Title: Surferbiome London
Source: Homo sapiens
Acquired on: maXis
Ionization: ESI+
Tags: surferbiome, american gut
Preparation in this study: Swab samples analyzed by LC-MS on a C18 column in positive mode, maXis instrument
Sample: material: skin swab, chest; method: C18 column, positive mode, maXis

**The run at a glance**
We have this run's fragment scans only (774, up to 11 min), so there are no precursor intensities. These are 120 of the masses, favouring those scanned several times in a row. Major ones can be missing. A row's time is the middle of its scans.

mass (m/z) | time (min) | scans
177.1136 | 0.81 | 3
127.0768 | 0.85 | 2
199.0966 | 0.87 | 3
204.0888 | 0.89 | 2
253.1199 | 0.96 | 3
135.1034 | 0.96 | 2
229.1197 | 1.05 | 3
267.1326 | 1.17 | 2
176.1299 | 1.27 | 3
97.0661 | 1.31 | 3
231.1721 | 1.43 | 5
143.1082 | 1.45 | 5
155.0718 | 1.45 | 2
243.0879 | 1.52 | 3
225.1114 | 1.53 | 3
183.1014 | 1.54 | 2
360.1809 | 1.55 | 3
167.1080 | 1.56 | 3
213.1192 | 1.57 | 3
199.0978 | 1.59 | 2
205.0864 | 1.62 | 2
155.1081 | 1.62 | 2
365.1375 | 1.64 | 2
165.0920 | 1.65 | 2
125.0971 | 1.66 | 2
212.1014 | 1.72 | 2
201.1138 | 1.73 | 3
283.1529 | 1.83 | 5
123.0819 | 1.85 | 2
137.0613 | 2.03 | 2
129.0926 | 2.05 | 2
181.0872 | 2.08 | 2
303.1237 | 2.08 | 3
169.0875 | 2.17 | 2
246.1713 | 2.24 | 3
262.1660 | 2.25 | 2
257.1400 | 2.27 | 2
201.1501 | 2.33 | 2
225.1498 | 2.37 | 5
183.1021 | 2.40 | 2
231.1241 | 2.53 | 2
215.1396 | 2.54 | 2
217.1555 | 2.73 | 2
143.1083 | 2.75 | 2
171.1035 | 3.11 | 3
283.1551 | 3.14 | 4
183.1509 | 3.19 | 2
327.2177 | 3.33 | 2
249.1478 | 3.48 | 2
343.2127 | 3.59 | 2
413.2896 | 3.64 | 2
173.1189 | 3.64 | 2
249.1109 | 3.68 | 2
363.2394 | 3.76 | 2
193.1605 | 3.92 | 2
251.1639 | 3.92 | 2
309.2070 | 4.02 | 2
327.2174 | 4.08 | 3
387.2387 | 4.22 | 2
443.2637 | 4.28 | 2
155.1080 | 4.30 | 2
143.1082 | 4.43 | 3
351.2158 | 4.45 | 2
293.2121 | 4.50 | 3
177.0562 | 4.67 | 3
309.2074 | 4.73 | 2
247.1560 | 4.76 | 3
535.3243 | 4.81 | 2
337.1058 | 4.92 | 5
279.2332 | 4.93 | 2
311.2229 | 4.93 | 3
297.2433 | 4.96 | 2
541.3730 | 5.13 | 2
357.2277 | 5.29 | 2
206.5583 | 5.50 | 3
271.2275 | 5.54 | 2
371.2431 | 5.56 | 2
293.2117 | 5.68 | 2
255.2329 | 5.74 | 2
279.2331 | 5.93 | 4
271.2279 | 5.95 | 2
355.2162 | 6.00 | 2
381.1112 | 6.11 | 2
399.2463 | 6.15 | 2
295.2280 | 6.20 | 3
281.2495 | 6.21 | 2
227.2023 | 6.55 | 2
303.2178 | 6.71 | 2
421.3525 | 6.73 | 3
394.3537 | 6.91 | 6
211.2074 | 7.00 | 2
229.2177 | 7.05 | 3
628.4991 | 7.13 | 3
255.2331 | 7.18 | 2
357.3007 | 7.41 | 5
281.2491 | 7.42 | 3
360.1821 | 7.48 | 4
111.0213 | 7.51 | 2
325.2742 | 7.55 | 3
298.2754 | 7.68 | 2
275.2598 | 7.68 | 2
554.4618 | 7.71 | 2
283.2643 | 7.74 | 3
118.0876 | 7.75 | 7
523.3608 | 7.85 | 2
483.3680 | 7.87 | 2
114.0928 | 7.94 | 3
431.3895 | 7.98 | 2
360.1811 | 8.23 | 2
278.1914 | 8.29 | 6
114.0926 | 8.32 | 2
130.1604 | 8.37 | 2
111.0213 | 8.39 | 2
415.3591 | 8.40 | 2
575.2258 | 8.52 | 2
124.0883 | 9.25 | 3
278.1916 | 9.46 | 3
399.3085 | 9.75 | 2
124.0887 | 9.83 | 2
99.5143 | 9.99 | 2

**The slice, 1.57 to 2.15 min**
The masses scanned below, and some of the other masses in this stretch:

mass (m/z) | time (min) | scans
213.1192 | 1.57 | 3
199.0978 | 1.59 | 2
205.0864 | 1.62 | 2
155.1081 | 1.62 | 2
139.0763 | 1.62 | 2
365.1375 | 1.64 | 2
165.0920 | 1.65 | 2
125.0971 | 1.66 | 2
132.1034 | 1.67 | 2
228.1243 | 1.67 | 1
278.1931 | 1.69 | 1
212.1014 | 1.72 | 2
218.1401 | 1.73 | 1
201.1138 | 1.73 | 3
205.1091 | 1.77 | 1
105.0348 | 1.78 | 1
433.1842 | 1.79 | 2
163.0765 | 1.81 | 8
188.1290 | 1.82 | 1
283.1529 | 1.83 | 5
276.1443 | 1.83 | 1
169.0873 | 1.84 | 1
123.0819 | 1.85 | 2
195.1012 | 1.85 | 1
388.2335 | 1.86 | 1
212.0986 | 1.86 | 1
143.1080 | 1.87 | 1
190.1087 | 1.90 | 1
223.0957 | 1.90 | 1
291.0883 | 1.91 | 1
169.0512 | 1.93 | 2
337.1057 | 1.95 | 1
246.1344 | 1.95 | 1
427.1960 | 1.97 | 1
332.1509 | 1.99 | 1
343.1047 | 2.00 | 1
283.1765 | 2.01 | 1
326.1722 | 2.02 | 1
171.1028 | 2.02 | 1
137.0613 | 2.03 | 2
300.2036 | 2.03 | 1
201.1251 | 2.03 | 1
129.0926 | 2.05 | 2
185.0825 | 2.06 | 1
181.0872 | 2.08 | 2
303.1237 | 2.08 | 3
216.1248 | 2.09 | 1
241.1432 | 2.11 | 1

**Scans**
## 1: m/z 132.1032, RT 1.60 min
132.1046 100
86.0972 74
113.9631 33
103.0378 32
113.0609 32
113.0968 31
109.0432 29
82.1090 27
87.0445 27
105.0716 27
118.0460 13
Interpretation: Mass differences fit C2H7N to 87.0445, CH2O2 to 86.0972. Small ions: 87.0445 C4H7O2+. No confident formula. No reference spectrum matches.

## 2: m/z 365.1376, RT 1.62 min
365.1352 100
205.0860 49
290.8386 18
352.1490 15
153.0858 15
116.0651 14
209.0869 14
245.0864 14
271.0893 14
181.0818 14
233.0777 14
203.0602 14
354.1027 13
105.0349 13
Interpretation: Best ion formula, uncertain: C20H22NaO5+. This ion alone may not settle the call. Much of the strong signal is not assigned to this ion.

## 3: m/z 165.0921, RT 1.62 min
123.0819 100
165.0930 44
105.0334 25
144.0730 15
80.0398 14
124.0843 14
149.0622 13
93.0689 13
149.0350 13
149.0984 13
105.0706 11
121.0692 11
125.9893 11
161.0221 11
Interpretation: Best ion formula, uncertain: C10H13O2+. This ion alone may not settle the call.

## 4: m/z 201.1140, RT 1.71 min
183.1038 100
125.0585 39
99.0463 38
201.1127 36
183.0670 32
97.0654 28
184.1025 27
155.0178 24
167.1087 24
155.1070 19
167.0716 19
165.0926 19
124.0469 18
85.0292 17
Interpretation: Mass differences fit 2 H2O to 165.0926, CH2O2 to 155.1070. Small ions: 155.1070 C9H15O2+. No confident formula. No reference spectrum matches.

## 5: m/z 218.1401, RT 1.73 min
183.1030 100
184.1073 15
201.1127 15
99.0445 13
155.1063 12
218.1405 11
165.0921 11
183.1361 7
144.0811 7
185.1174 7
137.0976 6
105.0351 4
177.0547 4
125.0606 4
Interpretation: Best ion formula, uncertain: C10H20NO4+. A better scan would help confirm this.

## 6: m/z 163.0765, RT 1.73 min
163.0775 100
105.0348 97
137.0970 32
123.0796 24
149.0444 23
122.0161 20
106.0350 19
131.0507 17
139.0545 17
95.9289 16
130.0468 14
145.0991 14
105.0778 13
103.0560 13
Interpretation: Mass differences fit CH4O to 131.0507, C2H4O2 to 103.0560. No confident formula. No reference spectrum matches.

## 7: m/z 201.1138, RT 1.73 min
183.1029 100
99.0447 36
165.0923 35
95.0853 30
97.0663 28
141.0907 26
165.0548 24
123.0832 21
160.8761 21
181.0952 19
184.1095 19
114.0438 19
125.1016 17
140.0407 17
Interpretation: Mass differences fit H2O to 183.1029, 2 H2O to 165.0923. Small ions: 141.0907 C8H13O2+, 99.0447 C5H7O2+, 95.0853 C7H11+. No confident formula. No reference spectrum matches.

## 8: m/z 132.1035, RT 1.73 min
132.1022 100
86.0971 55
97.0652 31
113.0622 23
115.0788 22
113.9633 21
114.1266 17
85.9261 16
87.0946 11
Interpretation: Mass differences fit H2O + NH3 to 97.0652, CH2O2 to 86.0971. No confident formula. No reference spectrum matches.

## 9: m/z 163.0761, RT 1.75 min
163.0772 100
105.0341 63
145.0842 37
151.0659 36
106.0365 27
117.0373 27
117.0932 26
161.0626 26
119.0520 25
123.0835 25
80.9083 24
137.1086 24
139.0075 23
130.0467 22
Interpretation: No confident formula. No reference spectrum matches.

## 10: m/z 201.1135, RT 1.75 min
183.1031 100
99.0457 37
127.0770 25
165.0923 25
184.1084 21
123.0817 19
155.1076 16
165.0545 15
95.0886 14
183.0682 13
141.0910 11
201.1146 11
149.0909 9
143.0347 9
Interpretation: Best ion formula, uncertain: C10H17O4+. A better scan would help confirm this.

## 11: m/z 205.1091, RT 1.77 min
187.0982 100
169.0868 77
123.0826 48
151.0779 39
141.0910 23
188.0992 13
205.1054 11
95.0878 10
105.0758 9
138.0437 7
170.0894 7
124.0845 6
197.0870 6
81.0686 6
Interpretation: Mass differences fit H2O to 187.0982, 2 H2O to 169.0868. Small ions: 141.0910 C8H13O2+. No confident formula. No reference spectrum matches.

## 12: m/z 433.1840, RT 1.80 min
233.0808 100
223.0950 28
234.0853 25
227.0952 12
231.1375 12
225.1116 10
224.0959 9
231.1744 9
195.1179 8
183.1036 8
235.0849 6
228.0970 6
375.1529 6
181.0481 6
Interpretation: Best ion formula, uncertain: C21H30NaO8+. Estimated probability 0.60.
Assigned peaks: 181.0481 C9H9O4+ | 223.0950 C12H15O4+ | 225.1116 C12H17O4+ | 231.1375 C15H19O2+ | 231.1744 C16H23O+ | 233.0808 C13H13O4+

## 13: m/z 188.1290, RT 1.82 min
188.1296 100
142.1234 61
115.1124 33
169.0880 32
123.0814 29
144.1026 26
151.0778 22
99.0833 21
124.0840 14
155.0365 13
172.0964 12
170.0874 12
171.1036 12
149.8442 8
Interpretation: Mass differences fit CH2O2 to 142.1234. Small ions: 172.0964 C8H14NO3+. No confident formula. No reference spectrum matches.

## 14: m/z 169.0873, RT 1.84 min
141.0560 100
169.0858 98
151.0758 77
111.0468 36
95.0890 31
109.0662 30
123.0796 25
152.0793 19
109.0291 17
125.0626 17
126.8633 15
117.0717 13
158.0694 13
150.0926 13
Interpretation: Composition C9H13O3+; not identified further. A better scan would help confirm this.

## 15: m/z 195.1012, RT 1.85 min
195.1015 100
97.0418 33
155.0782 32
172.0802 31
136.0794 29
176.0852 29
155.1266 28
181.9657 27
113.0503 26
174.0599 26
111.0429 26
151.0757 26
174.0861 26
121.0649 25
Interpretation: Best ion formula, uncertain: C11H15O3+. Much of the strong signal is not assigned to this ion.

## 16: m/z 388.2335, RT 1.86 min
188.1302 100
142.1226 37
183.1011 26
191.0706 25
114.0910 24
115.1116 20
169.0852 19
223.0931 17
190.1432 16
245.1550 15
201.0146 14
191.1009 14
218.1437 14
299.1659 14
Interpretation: Best ion formula, uncertain: C19H34NO7+. Much of the strong signal is not assigned to this ion.

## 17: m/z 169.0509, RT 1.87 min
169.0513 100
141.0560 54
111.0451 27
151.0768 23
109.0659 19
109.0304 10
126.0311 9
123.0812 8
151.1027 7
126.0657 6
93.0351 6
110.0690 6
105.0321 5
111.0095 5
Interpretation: Mass differences fit CO to 141.0560. No confident formula. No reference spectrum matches.

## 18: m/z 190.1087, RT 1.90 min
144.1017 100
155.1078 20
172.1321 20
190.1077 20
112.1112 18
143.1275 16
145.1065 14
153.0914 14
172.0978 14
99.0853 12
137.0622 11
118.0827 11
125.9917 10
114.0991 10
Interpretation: Best ion formula, uncertain: C8H16NO4+. A better scan would help confirm this.

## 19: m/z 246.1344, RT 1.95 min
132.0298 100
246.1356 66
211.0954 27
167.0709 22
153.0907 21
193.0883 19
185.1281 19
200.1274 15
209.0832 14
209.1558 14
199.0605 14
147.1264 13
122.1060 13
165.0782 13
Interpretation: Mass differences fit H2O + NH3 to 211.0954, CH2O2 to 200.1274. No confident formula. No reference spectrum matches.

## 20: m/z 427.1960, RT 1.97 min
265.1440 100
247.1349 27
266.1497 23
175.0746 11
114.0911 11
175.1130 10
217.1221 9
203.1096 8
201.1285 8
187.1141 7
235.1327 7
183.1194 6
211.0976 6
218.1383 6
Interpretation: Small ions: 114.0911 C6H12NO+. No confident formula. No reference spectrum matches.

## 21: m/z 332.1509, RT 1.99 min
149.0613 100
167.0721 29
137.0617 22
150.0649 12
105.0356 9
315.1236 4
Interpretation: Best ion formula, uncertain: C18H22NO5+. A better scan would help confirm this. Much of the strong signal is not assigned to this ion.

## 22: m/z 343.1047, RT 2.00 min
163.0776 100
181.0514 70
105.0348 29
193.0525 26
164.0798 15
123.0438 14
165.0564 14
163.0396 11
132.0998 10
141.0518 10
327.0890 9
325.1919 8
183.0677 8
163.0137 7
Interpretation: Mass differences fit C6H10O5 to 181.0514, C6H12O6 to 163.0396. Small ions: 123.0438 C7H7O2+. No confident formula. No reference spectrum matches.

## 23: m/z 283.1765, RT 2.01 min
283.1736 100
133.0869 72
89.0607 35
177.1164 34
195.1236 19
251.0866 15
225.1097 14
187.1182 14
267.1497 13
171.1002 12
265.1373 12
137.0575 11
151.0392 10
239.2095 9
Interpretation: Best ion formula, uncertain: C12H27O7+. A better scan would help confirm this.

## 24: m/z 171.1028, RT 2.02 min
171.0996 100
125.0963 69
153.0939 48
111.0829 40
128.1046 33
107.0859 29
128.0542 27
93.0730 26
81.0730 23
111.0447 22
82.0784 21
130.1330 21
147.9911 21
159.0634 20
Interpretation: Best ion formula, uncertain: C9H15O3+. A better scan would help confirm this. Much of the strong signal is not assigned to this ion.

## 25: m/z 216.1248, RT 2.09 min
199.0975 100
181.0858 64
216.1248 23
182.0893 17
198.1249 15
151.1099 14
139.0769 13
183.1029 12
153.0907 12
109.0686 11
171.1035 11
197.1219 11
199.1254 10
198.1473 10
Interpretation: Best ion formula, uncertain: C10H18NO4+. A better scan would help confirm this.

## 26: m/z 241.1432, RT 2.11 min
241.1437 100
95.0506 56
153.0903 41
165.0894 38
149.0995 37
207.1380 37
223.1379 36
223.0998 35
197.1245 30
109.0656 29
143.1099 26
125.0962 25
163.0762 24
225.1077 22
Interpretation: Best ion formula, uncertain: C13H21O4+. This spectrum alone may not be enough to confirm it. Much of the strong signal is not assigned to this ion.

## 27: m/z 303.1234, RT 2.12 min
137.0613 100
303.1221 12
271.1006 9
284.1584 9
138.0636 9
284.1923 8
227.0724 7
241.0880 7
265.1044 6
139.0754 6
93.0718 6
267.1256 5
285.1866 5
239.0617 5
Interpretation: Composition C17H19O5+; not identified further. A better scan would help confirm this. Much of the strong signal is not assigned to this ion.

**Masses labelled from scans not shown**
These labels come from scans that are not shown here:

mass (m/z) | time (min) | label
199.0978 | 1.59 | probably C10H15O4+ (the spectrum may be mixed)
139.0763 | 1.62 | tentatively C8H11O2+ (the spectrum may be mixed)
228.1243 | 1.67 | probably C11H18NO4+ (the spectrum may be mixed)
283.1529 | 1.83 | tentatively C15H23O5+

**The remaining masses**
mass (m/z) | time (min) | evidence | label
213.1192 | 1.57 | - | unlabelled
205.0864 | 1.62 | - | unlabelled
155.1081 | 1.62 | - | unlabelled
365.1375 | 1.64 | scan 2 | tentatively C20H22NaO5+ (the spectrum may be mixed)
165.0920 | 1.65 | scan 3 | tentatively C10H13O2+
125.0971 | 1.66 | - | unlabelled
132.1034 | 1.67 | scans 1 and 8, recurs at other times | unlabelled (perhaps background, or a peak's tail)
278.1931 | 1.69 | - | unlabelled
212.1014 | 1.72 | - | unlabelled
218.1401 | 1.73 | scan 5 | tentatively C10H20NO4+
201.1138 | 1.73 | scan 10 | tentatively C10H17O4+
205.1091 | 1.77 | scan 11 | unlabelled
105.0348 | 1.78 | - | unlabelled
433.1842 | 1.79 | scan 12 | tentatively C21H30NaO8+
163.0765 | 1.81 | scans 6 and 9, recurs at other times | unlabelled (perhaps background, or a peak's tail)
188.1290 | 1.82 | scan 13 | unlabelled
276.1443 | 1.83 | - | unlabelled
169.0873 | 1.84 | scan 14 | probably C9H13O3+
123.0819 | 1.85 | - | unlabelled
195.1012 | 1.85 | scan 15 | tentatively C11H15O3+ (the spectrum may be mixed)
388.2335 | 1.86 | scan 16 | tentatively C19H34NO7+ (the spectrum may be mixed)
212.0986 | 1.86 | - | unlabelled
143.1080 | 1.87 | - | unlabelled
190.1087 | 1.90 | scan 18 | tentatively C8H16NO4+
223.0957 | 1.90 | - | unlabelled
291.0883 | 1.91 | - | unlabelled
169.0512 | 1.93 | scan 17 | unlabelled
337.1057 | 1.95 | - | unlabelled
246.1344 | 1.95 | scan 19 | unlabelled
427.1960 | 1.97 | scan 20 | unlabelled
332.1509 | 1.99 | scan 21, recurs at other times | tentatively C18H22NO5+ (the spectrum may be mixed) (perhaps background, or a peak's tail)
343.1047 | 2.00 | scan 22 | unlabelled
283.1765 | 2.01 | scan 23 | tentatively C12H27O7+
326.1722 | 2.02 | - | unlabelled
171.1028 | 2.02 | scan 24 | tentatively C9H15O3+ (the spectrum may be mixed)
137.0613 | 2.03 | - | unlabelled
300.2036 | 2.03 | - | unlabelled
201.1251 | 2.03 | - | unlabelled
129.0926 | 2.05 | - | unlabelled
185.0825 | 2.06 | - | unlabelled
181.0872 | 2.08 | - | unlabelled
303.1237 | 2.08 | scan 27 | probably C17H19O5+ (the spectrum may be mixed)
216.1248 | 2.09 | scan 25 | tentatively C10H18NO4+
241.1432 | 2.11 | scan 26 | tentatively C13H21O4+ (the spectrum may be mixed)